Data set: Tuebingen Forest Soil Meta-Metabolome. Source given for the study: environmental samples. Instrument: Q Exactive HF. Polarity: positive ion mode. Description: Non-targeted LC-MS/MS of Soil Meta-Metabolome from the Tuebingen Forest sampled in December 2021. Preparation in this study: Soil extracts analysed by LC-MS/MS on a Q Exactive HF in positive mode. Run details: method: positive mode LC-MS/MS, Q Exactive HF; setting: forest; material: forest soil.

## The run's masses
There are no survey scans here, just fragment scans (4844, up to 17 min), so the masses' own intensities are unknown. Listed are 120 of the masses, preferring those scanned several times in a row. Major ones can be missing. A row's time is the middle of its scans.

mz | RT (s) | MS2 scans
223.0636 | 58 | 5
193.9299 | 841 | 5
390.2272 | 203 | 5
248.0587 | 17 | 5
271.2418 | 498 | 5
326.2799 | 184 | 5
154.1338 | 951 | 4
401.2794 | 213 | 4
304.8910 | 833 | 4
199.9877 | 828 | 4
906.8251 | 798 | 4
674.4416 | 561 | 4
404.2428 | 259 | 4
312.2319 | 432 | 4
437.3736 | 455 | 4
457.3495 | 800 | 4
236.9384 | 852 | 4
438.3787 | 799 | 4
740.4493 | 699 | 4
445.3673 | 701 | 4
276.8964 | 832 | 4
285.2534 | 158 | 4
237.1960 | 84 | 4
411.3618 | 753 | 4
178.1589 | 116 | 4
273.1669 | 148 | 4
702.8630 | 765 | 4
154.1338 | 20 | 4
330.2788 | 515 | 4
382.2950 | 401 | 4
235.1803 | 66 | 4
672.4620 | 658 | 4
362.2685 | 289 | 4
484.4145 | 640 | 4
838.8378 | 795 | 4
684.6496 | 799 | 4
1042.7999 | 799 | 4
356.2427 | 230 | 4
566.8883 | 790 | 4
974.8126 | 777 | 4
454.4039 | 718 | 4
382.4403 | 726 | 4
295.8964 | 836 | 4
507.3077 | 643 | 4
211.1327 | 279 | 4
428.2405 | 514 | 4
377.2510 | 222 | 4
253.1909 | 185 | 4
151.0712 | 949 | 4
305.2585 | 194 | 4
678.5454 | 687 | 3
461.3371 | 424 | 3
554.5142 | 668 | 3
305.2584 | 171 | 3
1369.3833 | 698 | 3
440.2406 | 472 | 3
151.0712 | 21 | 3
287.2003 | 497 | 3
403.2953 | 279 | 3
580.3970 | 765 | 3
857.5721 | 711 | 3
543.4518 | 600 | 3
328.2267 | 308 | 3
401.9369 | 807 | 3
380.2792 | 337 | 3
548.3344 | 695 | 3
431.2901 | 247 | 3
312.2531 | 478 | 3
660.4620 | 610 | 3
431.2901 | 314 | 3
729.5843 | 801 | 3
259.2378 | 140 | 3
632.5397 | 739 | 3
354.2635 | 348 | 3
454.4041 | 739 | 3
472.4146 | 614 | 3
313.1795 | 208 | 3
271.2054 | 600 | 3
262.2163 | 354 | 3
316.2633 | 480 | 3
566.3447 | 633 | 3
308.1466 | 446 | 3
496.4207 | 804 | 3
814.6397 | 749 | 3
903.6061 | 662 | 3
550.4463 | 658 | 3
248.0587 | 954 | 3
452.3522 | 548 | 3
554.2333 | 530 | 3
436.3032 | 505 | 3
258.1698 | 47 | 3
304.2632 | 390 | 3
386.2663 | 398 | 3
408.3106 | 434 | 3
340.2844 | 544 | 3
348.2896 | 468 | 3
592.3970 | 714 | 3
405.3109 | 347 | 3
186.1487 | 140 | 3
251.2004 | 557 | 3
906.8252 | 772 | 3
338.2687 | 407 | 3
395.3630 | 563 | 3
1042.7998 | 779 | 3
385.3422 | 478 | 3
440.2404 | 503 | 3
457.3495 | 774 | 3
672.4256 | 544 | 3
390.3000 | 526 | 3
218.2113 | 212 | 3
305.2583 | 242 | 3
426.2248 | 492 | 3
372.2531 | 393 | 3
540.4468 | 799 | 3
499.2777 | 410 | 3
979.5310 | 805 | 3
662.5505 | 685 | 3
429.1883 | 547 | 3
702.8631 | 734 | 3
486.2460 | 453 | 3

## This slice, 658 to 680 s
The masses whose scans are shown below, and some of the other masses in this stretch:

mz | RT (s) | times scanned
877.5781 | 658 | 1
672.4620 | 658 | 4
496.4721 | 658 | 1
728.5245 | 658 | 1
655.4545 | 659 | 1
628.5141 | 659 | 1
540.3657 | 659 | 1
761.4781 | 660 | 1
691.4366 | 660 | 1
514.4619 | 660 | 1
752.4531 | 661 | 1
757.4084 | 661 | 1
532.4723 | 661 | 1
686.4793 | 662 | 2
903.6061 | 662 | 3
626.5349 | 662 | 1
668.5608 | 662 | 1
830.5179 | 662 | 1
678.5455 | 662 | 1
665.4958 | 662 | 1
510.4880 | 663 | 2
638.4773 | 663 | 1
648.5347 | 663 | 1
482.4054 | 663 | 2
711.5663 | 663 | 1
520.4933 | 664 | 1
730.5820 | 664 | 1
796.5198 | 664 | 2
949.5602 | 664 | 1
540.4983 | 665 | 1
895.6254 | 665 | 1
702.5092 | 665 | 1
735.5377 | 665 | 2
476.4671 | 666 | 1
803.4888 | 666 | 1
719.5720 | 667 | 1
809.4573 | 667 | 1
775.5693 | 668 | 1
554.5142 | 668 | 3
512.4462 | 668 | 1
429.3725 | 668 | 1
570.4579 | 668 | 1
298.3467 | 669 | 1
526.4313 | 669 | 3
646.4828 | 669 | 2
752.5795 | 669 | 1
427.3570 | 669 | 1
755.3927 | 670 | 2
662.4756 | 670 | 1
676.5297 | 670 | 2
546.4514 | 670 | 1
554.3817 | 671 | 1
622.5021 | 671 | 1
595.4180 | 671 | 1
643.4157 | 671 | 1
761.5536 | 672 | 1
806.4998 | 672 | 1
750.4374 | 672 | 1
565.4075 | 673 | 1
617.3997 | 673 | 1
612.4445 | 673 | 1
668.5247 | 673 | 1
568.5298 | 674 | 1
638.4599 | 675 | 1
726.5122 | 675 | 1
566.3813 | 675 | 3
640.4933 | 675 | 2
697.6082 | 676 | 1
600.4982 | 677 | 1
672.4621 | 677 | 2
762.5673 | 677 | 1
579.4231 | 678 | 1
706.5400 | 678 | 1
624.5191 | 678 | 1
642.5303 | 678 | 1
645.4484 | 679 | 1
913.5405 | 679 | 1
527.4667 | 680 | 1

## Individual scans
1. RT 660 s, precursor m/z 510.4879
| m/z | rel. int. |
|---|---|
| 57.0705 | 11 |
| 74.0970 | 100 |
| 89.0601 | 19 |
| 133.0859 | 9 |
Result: Tentative composition C32H64NO3+. Estimated probability 0.63.
Peak assignments:
57.0705: C4H9+

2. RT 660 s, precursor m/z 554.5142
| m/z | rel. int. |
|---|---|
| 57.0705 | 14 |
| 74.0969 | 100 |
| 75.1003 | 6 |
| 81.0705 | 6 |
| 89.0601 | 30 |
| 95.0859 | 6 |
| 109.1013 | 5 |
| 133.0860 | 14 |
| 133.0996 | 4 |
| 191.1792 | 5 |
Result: Tentative composition C34H68NO4+. This spectrum alone may not be enough to confirm it. Estimated probability 0.75.
Peak assignments:
57.0705: C4H9+
74.0969: C4H12N+
81.0705: C6H9+
95.0859: C7H11+
109.1013: C8H13+
191.1792: C14H23+

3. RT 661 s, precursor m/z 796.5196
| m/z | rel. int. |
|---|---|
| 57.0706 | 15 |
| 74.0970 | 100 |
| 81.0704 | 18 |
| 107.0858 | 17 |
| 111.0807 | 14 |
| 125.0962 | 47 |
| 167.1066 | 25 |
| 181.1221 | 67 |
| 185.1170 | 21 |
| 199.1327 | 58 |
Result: Ion formula C43H74NO12+; adduct and structure open. Estimated probability 1.00.
Peak assignments:
57.0706: C4H9+
81.0704: C6H9+
107.0858: C8H11+
111.0807: C7H11O+
125.0962: C8H13O+
167.1066: C10H15O2+
181.1221: C11H17O2+
185.1170: C10H17O3+
199.1327: C11H19O3+

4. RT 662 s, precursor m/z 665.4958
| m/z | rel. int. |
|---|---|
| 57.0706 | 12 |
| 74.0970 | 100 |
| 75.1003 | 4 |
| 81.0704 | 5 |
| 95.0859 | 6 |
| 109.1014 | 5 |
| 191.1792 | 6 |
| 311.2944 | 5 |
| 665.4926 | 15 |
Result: Tentative composition C37H70NaO8+. This spectrum alone may not be enough to confirm it. Much of the strong signal is not assigned to this ion.

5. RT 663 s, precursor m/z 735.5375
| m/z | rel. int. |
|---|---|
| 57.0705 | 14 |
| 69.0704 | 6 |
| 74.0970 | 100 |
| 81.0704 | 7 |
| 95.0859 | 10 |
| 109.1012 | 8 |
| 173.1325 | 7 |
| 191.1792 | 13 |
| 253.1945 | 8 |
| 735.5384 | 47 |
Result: Low-mass fragments fit 109.1012 C8H13+, 95.0859 C7H11+.

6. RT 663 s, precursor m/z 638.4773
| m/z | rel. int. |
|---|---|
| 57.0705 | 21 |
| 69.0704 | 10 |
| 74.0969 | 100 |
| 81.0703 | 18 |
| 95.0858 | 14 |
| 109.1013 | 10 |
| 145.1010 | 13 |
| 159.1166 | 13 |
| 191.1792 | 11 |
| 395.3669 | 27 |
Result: Ion formula C40H64NO5+; adduct and structure open. Estimated probability 1.00.
Peak assignments:
57.0705: C4H9+
69.0704: C5H9+
81.0703: C6H9+
95.0858: C7H11+
109.1013: C8H13+
191.1792: C14H23+
395.3669: C29H47+

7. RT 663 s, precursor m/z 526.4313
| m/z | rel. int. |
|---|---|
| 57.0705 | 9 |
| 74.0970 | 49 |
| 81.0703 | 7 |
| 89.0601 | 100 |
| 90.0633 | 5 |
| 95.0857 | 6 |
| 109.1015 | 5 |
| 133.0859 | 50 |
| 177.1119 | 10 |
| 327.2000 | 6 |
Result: Tentative composition C27H60NO8+. Estimated probability 0.62. Likely class: Organooxygen compounds.
Peak assignments:
57.0705: C4H9+
81.0703: C6H9+
95.0857: C7H11+
109.1015: C8H13+

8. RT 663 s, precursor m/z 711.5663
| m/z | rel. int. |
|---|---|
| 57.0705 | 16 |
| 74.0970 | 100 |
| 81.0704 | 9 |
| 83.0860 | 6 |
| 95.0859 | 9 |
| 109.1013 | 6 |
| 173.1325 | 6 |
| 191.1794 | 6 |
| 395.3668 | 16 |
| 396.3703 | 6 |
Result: Low-mass fragments fit 109.1013 C8H13+, 95.0859 C7H11+.

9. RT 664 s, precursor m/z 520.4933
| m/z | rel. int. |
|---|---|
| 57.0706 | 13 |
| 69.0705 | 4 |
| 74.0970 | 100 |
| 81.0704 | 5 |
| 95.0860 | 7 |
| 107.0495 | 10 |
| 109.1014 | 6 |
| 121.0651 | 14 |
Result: Low-mass fragments fit 121.0651 C8H9O+, 109.1014 C8H13+, 107.0495 C7H7O+, 95.0860 C7H11+.

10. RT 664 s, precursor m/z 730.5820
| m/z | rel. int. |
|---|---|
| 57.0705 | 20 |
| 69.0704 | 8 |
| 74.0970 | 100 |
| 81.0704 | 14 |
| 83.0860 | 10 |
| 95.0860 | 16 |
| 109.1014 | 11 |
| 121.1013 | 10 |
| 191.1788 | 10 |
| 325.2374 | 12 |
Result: Low-mass fragments fit 109.1014 C8H13+, 95.0860 C7H11+, 83.0860 C6H11+.

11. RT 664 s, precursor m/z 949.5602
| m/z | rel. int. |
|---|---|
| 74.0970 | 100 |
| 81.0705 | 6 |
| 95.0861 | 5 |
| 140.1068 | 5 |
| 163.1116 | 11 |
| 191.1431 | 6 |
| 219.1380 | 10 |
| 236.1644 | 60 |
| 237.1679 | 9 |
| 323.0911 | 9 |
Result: Low-mass fragments fit 163.1116 C11H15O+, 140.1068 C8H14NO+.

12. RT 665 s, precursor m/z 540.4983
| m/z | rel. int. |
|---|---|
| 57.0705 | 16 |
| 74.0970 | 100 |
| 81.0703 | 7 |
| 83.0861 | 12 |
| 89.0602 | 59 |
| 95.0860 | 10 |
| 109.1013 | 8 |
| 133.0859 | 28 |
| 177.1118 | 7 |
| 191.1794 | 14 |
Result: Tentative composition C33H66NO4+. Estimated probability 0.57.
Peak assignments:
57.0705: C4H9+
81.0703: C6H9+
83.0861: C6H11+
95.0860: C7H11+
109.1013: C8H13+
191.1794: C14H23+

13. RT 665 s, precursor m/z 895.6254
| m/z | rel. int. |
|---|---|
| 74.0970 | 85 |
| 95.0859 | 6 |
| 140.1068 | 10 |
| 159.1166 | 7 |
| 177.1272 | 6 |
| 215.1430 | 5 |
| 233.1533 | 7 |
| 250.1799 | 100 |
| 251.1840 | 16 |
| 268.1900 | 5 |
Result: Low-mass fragments fit 140.1068 C8H14NO+, 95.0859 C7H11+.

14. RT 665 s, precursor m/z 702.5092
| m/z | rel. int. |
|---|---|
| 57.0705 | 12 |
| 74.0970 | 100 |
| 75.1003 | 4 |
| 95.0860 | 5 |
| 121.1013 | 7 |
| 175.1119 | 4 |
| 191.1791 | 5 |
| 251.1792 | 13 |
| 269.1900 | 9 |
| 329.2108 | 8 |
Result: Low-mass fragments fit 95.0860 C7H11+.

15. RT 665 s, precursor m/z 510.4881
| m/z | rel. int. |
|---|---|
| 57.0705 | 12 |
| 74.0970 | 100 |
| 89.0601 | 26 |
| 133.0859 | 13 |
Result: Tentative composition C32H64NO3+. Estimated probability 0.63.
Peak assignments:
57.0705: C4H9+

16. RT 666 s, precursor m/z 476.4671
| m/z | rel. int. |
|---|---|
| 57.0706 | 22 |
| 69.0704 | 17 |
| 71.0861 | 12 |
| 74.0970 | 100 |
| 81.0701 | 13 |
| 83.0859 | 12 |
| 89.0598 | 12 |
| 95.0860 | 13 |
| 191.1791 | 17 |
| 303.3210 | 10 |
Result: Low-mass fragments fit 95.0860 C7H11+, 89.0598 C4H9O2+, 83.0859 C6H11+, 81.0701 C6H9+.

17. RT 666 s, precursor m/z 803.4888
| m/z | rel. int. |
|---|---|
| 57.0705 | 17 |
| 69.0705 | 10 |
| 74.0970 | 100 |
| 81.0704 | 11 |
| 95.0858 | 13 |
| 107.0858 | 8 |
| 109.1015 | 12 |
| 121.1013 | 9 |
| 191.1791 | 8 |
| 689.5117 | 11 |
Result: Low-mass fragments fit 109.1015 C8H13+, 107.0858 C8H11+, 95.0858 C7H11+.

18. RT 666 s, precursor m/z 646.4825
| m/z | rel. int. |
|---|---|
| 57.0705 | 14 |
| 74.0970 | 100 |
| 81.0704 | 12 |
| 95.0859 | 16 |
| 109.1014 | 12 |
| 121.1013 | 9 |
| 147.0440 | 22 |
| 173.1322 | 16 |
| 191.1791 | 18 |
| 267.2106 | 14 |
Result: Ion formula C42H64NO4+; adduct and structure open. Estimated probability 0.92.
Peak assignments:
57.0705: C4H9+
81.0704: C6H9+
95.0859: C7H11+
109.1014: C8H13+
147.0440: C9H7O2+
191.1791: C14H23+
267.2106: C20H27+

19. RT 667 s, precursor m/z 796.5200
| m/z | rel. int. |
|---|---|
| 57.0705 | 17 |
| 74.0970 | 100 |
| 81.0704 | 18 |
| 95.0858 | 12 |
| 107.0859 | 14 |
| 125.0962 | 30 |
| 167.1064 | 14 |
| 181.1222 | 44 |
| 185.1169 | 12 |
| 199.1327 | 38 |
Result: Low-mass fragments fit 125.0962 C8H13O+, 107.0859 C8H11+, 95.0858 C7H11+.

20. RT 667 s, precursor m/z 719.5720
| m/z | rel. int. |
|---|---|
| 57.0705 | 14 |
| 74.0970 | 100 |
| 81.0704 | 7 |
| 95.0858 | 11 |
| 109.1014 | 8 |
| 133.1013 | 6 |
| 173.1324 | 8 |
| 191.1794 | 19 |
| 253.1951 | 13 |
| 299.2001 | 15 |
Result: Low-mass fragments fit 109.1014 C8H13+, 95.0858 C7H11+.

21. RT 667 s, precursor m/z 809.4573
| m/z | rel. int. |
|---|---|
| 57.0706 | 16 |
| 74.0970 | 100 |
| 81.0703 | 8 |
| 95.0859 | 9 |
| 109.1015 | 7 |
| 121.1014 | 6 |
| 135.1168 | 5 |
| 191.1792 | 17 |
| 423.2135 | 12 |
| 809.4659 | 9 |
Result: Low-mass fragments fit 109.1015 C8H13+, 95.0859 C7H11+, 81.0703 C6H9+.

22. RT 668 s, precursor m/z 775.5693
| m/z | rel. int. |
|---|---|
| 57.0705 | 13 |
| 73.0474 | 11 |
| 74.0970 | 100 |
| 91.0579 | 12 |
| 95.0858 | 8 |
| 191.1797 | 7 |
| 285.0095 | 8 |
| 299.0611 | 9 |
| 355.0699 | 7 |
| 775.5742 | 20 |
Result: Low-mass fragments fit 95.0858 C7H11+.

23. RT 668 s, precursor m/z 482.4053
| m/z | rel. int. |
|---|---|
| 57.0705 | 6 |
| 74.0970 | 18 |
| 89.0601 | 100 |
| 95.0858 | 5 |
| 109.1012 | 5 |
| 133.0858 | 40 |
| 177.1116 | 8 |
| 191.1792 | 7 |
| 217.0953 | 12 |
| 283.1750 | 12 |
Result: C25H56NO7+; most likely C25H52O7 as [M+NH4]+. No structure assigned. Estimated probability 0.90.
Peak assignments:
57.0705: C4H9+
95.0858: C7H11+
109.1012: C8H13+
191.1792: C14H23+
283.1750: C12H27O7+
Structure candidates for C25H52O7 [M+NH4]+, most likely first:
CCCCCCCCCCCCCOCCOCCOCCOCCOCCOCCO 0.21
CCCCCCCCCCCC(C)OCCOCCOCCOCCOCCOCCO (in silico) 0.12
CC(C)CCCCCCCCCCOCCOCCOCCOCCOCCOCCO 0.03
not listed 0.64

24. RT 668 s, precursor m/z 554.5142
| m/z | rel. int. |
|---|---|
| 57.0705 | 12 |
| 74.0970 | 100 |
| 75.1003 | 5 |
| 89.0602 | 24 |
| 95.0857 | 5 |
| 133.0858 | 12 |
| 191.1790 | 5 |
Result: Tentative composition C34H68NO4+. This spectrum alone may not be enough to confirm it. Estimated probability 0.54.
Peak assignments:
57.0705: C4H9+
74.0970: C4H12N+
95.0857: C7H11+
191.1790: C14H23+

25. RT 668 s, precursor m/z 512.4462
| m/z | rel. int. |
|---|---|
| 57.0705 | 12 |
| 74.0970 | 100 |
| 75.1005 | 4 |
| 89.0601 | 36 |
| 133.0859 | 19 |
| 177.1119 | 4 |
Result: Tentative composition C34H58NO2+. Estimated probability 0.71.
Peak assignments:
57.0705: C4H9+

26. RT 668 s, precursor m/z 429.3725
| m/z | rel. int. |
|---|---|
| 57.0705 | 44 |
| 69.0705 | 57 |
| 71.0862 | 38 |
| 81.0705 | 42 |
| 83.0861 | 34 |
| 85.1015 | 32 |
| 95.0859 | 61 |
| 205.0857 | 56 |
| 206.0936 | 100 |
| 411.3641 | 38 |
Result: C29H49O2+; most likely C29H48O2 as [M+H]+. No structure assigned. Estimated probability 0.92.
Peak assignments:
57.0705: C4H9+
69.0705: C5H9+
71.0862: C5H11+
81.0705: C6H9+
83.0861: C6H11+
85.1015: C6H13+
95.0859: C7H11+
Structure candidates for C29H48O2 [M+H]+, most likely first:
CCC(CCC(C)C1CCC2C3C(=O)C=C4CC(O)CCC4(C)C3CCC12C)C(C)C 0.46
Stigmastane-3,6-dione, CCC(CCC(C)C1CCC2C3CC(=O)C4CC(=O)CCC4(C)C3CCC12C)C(C)C 0.08
CCC(CCC(C)C1CCC2C3C(C=O)=C4CC(O)CCC4(C)C3CCC12C)C(C)C 0.04
CCC(CCC(C)C1CCC2C3C(=O)C(=O)C4CCCCC4(C)C3CCC12C)C(C)C 0.03
not listed 0.39

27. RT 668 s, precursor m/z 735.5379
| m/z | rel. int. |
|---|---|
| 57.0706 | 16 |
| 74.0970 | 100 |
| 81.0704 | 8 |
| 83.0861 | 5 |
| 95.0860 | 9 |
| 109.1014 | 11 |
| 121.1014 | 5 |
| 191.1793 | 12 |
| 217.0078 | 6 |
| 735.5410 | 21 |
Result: Low-mass fragments fit 109.1014 C8H13+, 95.0860 C7H11+.

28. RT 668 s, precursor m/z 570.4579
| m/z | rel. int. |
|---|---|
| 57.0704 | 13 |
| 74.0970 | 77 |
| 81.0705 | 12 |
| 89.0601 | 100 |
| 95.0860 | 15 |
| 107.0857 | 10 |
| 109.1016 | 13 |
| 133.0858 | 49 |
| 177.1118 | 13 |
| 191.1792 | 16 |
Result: Tentative composition C29H64NO9+. A better scan would help confirm this. Estimated probability 0.82.
Peak assignments:
57.0704: C4H9+
81.0705: C6H9+
89.0601: C4H9O2+
95.0860: C7H11+
107.0857: C8H11+
109.1016: C8H13+
177.1118: C8H17O4+
191.1792: C14H23+

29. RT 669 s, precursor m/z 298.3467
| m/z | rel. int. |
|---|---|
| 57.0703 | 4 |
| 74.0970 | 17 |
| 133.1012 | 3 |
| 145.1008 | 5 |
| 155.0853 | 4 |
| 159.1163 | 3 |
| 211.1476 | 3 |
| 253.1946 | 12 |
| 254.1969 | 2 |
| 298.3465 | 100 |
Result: Ion formula C20H44N+; adduct and structure open.

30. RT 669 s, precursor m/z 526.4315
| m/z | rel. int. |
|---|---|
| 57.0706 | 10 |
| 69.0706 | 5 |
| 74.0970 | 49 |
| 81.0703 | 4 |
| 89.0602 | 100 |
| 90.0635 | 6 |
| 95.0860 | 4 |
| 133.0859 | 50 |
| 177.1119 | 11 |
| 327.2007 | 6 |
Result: Tentative composition C27H60NO8+. Estimated probability 0.62.
Peak assignments:
57.0706: C4H9+
69.0706: C5H9+
81.0703: C6H9+
95.0860: C7H11+
327.2007: C14H31O8+

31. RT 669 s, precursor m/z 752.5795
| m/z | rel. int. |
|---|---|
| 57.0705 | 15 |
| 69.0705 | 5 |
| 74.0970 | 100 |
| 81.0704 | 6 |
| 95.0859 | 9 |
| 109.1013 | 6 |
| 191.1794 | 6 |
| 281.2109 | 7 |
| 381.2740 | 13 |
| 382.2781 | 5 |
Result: Low-mass fragments fit 109.1013 C8H13+, 95.0859 C7H11+.

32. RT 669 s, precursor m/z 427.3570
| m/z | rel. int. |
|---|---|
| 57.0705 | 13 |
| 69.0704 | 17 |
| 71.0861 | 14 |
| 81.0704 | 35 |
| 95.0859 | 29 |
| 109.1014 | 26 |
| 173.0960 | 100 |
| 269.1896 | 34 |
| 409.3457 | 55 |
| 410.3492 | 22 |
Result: C29H47O2+; most likely C29H46O2 as [M+H]+. No structure assigned. Estimated probability 0.84.
Peak assignments:
57.0705: C4H9+
69.0704: C5H9+
71.0861: C5H11+
81.0704: C6H9+
95.0859: C7H11+
109.1014: C8H13+
173.0960: C12H13O+
269.1896: C19H25O+
409.3457: C29H45O+ loss of H2O

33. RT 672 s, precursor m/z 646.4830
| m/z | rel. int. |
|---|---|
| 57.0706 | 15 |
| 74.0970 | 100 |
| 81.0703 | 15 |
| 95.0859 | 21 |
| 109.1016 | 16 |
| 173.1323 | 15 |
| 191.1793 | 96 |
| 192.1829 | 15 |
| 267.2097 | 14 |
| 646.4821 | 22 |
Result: Ion formula C42H64NO4+; adduct and structure open. Estimated probability 0.92.
Peak assignments:
57.0706: C4H9+
81.0703: C6H9+
95.0859: C7H11+
109.1016: C8H13+
191.1793: C14H23+
646.4821: precursor

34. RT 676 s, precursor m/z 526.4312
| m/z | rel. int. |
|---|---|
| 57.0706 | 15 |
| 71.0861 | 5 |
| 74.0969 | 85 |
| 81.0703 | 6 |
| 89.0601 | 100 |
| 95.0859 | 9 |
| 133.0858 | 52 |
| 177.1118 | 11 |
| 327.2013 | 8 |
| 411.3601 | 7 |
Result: Tentative composition C27H60NO8+. Estimated probability 0.62.
Peak assignments:
57.0706: C4H9+
71.0861: C5H11+
81.0703: C6H9+
95.0859: C7H11+
327.2013: C14H31O8+

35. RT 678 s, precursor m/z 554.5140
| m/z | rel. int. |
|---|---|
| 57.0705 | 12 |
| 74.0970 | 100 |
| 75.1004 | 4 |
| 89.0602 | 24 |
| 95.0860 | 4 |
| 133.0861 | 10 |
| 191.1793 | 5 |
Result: C34H68NO4+; most likely C34H67NO4 as [M+H]+. No structure assigned. A better scan would help confirm this. Estimated probability 0.78.
Peak assignments:
57.0705: C4H9+
74.0970: C4H12N+
95.0860: C7H11+
191.1793: C14H23+

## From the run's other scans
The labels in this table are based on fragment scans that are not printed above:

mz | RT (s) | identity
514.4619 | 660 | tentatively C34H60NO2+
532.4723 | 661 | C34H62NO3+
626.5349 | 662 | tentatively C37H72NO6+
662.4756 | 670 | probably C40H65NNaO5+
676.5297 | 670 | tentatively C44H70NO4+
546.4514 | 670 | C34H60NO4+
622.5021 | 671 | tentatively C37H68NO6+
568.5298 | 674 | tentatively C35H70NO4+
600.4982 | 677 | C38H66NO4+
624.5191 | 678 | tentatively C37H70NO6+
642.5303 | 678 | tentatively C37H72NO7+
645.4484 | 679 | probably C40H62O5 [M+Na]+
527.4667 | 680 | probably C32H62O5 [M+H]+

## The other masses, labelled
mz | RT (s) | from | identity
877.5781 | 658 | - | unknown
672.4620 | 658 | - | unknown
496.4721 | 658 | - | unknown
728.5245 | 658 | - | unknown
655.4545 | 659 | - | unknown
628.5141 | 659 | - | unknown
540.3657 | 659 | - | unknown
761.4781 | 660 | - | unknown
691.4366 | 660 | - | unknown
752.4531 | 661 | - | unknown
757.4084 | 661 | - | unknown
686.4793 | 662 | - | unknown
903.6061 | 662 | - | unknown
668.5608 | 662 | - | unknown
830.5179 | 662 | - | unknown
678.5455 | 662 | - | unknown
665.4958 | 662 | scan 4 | tentatively C37H70NaO8+ (the spectrum may be mixed)
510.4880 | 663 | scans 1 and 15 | tentatively C32H64NO3+
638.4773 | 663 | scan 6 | C40H64NO5+
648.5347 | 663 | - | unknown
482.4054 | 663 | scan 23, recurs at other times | probably C25H52O7 [M+NH4]+ (perhaps background, or a peak's tail)
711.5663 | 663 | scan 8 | unknown
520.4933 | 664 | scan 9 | unknown
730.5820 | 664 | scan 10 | unknown
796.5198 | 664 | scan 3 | C43H74NO12+
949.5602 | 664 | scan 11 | unknown
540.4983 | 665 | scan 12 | tentatively C33H66NO4+
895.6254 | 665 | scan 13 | unknown
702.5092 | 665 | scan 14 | unknown
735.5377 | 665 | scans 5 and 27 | unknown
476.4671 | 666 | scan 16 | unknown
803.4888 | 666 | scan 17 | unknown
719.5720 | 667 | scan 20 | unknown
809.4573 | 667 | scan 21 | unknown
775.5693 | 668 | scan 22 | unknown
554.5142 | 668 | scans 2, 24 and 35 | probably C34H67NO4 [M+H]+
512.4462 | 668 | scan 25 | tentatively C34H58NO2+
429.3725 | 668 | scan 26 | probably C29H48O2 [M+H]+
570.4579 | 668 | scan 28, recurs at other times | tentatively C29H64NO9+ (perhaps background, or a peak's tail)
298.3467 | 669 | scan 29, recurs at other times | probably C20H44N+ (perhaps background, or a peak's tail)
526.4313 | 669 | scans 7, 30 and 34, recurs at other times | tentatively C27H60NO8+ (perhaps background, or a peak's tail)
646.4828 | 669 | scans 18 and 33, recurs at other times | C42H64NO4+ (perhaps background, or a peak's tail)
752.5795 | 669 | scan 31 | unknown
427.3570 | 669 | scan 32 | probably C29H46O2 [M+H]+
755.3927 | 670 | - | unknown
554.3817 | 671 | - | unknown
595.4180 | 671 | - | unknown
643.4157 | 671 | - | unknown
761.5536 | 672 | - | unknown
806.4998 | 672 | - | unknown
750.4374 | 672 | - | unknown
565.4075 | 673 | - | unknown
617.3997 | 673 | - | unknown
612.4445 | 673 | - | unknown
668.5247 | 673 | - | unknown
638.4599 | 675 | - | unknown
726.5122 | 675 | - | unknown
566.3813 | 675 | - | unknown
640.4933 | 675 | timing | probably [M+NH4]+ of the molecule that gives 645.4484 (C40H62O5)
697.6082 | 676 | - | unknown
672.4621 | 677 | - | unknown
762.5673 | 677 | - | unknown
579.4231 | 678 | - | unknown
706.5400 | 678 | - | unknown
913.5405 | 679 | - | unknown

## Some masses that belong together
- At 679 s, 2 masses probably come from one molecule, C40H62O5: 645.4484 [M+Na]+ and 640.4933 [M+NH4]+.